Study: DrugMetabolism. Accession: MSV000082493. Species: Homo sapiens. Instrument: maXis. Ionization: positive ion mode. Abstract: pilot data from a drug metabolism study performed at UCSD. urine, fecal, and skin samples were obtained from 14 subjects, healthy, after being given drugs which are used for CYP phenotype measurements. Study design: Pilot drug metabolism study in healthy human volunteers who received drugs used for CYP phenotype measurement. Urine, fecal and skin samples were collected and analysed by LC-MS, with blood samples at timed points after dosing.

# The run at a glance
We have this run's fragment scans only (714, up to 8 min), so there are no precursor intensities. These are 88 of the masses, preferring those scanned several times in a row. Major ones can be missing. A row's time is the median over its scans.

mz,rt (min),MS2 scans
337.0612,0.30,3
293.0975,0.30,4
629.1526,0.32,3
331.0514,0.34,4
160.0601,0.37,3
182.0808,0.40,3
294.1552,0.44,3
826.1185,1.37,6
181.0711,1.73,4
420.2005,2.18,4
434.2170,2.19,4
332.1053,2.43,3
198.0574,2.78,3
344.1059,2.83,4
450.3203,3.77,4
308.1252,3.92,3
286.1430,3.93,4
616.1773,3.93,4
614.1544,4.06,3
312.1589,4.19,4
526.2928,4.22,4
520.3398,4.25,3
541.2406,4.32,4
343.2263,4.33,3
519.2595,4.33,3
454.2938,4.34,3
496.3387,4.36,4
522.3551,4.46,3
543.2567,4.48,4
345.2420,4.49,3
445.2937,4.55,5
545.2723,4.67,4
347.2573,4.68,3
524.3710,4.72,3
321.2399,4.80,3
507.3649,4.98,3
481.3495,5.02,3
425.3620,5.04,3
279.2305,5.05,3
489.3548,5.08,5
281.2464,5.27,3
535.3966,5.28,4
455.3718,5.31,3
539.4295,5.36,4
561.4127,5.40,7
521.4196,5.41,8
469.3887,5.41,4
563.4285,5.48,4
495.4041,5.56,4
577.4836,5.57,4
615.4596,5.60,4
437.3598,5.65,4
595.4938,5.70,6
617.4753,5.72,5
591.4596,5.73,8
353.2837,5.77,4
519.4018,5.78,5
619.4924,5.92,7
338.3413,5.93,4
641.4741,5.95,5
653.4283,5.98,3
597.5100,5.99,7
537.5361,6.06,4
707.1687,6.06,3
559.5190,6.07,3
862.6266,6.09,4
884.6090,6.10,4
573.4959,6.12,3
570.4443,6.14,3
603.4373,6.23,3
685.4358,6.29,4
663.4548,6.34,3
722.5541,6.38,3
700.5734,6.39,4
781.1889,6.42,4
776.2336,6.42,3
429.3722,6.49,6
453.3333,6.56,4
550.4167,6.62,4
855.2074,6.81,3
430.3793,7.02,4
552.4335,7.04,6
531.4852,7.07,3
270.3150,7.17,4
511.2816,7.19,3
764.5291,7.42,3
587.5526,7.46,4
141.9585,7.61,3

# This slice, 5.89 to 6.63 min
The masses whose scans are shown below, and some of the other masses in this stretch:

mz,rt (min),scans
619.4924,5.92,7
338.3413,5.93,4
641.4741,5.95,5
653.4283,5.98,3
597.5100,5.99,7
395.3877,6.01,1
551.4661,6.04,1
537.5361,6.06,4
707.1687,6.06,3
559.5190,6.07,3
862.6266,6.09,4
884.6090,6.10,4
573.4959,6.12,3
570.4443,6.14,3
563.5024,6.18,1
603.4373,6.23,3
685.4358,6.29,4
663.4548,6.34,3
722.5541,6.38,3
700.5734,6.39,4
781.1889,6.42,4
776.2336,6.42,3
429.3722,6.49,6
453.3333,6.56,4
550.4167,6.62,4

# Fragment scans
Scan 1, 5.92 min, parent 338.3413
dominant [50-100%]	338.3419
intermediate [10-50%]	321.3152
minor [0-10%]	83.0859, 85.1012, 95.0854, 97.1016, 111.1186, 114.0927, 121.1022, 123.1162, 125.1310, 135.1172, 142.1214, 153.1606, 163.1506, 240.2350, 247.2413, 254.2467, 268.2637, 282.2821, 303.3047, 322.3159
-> Ion C22H44NO+, likely [M+H]+ of C22H43NO; structure open. Confidence 0.95.
Peaks:
- 83.0859 = C6H11+
- 85.1012 = C6H13+
- 95.0854 = C7H11+
- 97.1016 = C7H13+
- 123.1162 = C9H15+
- 135.1172 = C10H15+
- 142.1214 = C8H16NO+
- 254.2467 = C16H32NO+ (C6H12 lost)
- 268.2637 = C17H34NO+ (C5H10 lost)
- 303.3047 = C22H39+ (H2O + NH3 lost)
- 321.3152 = C22H41O+ (NH3 lost)
- 338.3419 = C22H44NO+ precursor

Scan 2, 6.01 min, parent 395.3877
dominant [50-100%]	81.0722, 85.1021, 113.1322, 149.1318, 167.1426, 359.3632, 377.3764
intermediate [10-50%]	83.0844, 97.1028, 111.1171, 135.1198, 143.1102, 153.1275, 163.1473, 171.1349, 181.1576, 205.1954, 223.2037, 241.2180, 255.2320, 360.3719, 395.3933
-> Tentative composition C26H51O2+.

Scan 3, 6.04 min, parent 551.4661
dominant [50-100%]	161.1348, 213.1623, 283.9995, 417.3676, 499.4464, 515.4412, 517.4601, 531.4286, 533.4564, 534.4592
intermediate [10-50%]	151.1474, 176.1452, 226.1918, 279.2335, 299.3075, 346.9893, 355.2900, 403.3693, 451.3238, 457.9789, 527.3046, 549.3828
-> Tentative composition C34H63O5+.

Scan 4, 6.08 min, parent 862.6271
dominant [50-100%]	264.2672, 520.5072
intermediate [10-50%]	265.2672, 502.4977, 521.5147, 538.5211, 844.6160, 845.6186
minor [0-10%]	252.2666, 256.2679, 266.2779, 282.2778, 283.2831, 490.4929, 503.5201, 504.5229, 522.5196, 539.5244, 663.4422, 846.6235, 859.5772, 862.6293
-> Tentative: Hex2Cer 18:1;O2/16:0 (C46H87NO13, [M+H]+).
Peaks:
- 264.2672 = C18H34N+
- 282.2778 = C18H36NO+
- 502.4977 = C34H64NO+
- 520.5072 = C34H66NO2+
- 538.5211 = C34H68NO3+
- 844.6160 = C46H86NO12+ (H2O lost)
- 845.6186 = C46H87NO12+•
- 862.6293 = C46H88NO13+ precursor

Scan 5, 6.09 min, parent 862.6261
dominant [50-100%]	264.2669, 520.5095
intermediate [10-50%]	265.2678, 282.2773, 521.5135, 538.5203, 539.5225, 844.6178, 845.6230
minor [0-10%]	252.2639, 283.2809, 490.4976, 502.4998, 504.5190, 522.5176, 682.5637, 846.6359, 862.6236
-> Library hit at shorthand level: Hex2Cer 18:1;O2/16:0 | C46H87NO13 | [M+H]+. Double-bond positions are not determined.
Peaks:
- 264.2669 = C18H34N+
- 282.2773 = C18H36NO+
- 490.4976 = C33H64NO+
- 502.4998 = C34H64NO+
- 520.5095 = C34H66NO2+
- 538.5203 = C34H68NO3+
- 682.5637 = C40H76NO7+
- 845.6230 = C46H87NO12+•
- 862.6236 = C46H88NO13+ precursor

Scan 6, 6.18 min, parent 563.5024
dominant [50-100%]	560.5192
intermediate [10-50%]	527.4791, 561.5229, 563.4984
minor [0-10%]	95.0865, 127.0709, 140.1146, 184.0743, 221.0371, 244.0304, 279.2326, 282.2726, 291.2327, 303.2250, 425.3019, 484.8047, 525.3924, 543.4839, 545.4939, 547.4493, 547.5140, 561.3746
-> Tentative composition C36H67O4+. Some main peaks are unassigned, so the spectrum may be mixed.

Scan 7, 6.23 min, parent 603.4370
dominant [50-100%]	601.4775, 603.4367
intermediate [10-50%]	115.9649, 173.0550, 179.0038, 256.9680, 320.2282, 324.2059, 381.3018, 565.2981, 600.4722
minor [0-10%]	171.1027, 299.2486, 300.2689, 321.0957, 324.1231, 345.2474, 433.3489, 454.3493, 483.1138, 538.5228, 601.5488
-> Small ions: 173.0550 C6H9N2O4+.

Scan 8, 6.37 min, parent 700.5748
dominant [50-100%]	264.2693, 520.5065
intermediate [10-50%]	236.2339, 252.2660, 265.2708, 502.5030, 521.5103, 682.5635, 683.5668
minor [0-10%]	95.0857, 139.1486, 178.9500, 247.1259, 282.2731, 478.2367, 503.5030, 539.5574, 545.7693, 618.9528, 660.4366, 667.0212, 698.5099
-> HexCer 18:1;O2/16:0, C40H77NO8, [M+H]+; hexosylceramide by its class-specific fragments. Double-bond positions are not determined.
Peaks:
- 95.0857 = C7H11+
- 139.1486 = C10H19+
- 264.2693 = C18H34N+
- 520.5065 = C34H66NO2+
- 682.5635 = C40H76NO7+ (H2O lost)

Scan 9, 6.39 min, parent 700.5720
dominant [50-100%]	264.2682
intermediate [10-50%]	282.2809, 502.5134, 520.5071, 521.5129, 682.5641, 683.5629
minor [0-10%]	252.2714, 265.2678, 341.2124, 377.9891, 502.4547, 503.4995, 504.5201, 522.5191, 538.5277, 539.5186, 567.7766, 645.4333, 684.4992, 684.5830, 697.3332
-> Lipid: HexCer 18:1;O2/16:0 (C40H77NO8, [M+H]+).
Peaks:
- 264.2682 = C18H34N+
- 520.5071 = C34H66NO2+
- 539.5186 = C38H67O+

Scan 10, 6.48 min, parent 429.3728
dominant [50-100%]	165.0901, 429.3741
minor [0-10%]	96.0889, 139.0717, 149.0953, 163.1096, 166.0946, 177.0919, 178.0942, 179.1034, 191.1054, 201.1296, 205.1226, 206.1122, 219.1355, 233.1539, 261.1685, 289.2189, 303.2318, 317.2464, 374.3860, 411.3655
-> The ion is C29H49O2+. Confidence 0.98.
Peaks:
- 149.0953 = C10H13O+
- 165.0901 = C10H13O2+
- 191.1054 = C12H15O2+
- 205.1226 = C13H17O2+
- 233.1539 = C15H21O2+
- 303.2318 = C20H31O2+
- 317.2464 = C21H33O2+
- 429.3741 = C29H49O2+ precursor

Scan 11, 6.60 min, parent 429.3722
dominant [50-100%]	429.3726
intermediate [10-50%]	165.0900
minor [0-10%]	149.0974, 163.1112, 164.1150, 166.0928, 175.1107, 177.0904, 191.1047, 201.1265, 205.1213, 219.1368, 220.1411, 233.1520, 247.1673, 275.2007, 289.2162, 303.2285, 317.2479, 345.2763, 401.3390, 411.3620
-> The ion is C29H49O2+. Confidence 0.96. Class: Prenol lipids.
Peaks:
- 163.1112 = C11H15O+
- 165.0900 = C10H13O2+
- 175.1107 = C12H15O+
- 177.0904 = C11H13O2+
- 201.1265 = C14H17O+
- 205.1213 = C13H17O2+
- 219.1368 = C14H19O2+
- 233.1520 = C15H21O2+
- 289.2162 = C19H29O2+
- 317.2479 = C21H33O2+
- 401.3390 = C27H45O2+ (C2H4 lost)
- 411.3620 = C29H47O+ (H2O lost)
- 429.3726 = C29H49O2+ precursor

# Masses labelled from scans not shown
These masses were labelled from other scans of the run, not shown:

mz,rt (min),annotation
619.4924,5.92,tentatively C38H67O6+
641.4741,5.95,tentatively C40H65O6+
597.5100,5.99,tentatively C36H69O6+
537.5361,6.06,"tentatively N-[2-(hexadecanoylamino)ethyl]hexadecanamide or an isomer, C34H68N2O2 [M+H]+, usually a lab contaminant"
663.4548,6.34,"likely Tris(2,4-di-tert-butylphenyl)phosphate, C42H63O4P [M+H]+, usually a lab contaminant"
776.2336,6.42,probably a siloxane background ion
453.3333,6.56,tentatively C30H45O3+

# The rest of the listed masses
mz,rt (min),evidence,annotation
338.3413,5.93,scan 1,probably C22H43NO [M+H]+
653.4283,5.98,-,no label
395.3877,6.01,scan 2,tentatively C26H51O2+
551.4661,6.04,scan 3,tentatively C34H63O5+
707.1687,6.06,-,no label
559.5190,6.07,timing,"probably [M+Na]+ of the molecule that gives 537.5361 (tentatively N-[2-(hexadecanoylamino)ethyl]hexadecanamide or an isomer), usually a lab contaminant"
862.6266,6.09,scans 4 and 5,"putatively Hex2Cer 18:1;O2/16:0, C46H87NO13 [M+H]+"
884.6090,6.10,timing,probably [M+Na]+ of the molecule that gives 862.6266 (putatively Hex2Cer 18:1;O2/16:0)
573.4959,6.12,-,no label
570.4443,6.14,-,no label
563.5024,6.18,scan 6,tentatively C36H67O4+ (the spectrum may be mixed)
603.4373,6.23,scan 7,no label
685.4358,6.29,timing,"probably [M+Na]+ of the molecule that gives 663.4548 (likely Tris(2,4-di-tert-butylphenyl)phosphate), usually a lab contaminant"
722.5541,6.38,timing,probably [M+Na]+ of the molecule that gives 700.5734 (HexCer 18:1;O2/16:0)
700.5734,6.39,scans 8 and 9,"HexCer 18:1;O2/16:0, C40H77NO8 [M+H]+"
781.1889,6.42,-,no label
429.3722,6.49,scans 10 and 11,C29H49O2+
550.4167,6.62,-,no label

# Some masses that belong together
- At 6.06 min, 2 masses probably come from one molecule, tentatively N-[2-(hexadecanoylamino)ethyl]hexadecanamide or an isomer (C34H68N2O2), usually a lab contaminant: 537.5361 [M+H]+ and 559.5190 [M+Na]+.
- At 6.09 min, 2 masses probably come from one molecule, putatively Hex2Cer 18:1;O2/16:0 (C46H87NO13): 862.6266 [M+H]+ and 884.6090 [M+Na]+.
- At 6.34 min, 2 masses probably come from one molecule, likely Tris(2,4-di-tert-butylphenyl)phosphate (C42H63O4P), usually a lab contaminant: 663.4548 [M+H]+ and 685.4358 [M+Na]+.
- At 6.39 min, 2 masses probably come from one molecule, HexCer 18:1;O2/16:0 (C40H77NO8): 700.5734 [M+H]+ and 722.5541 [M+Na]+.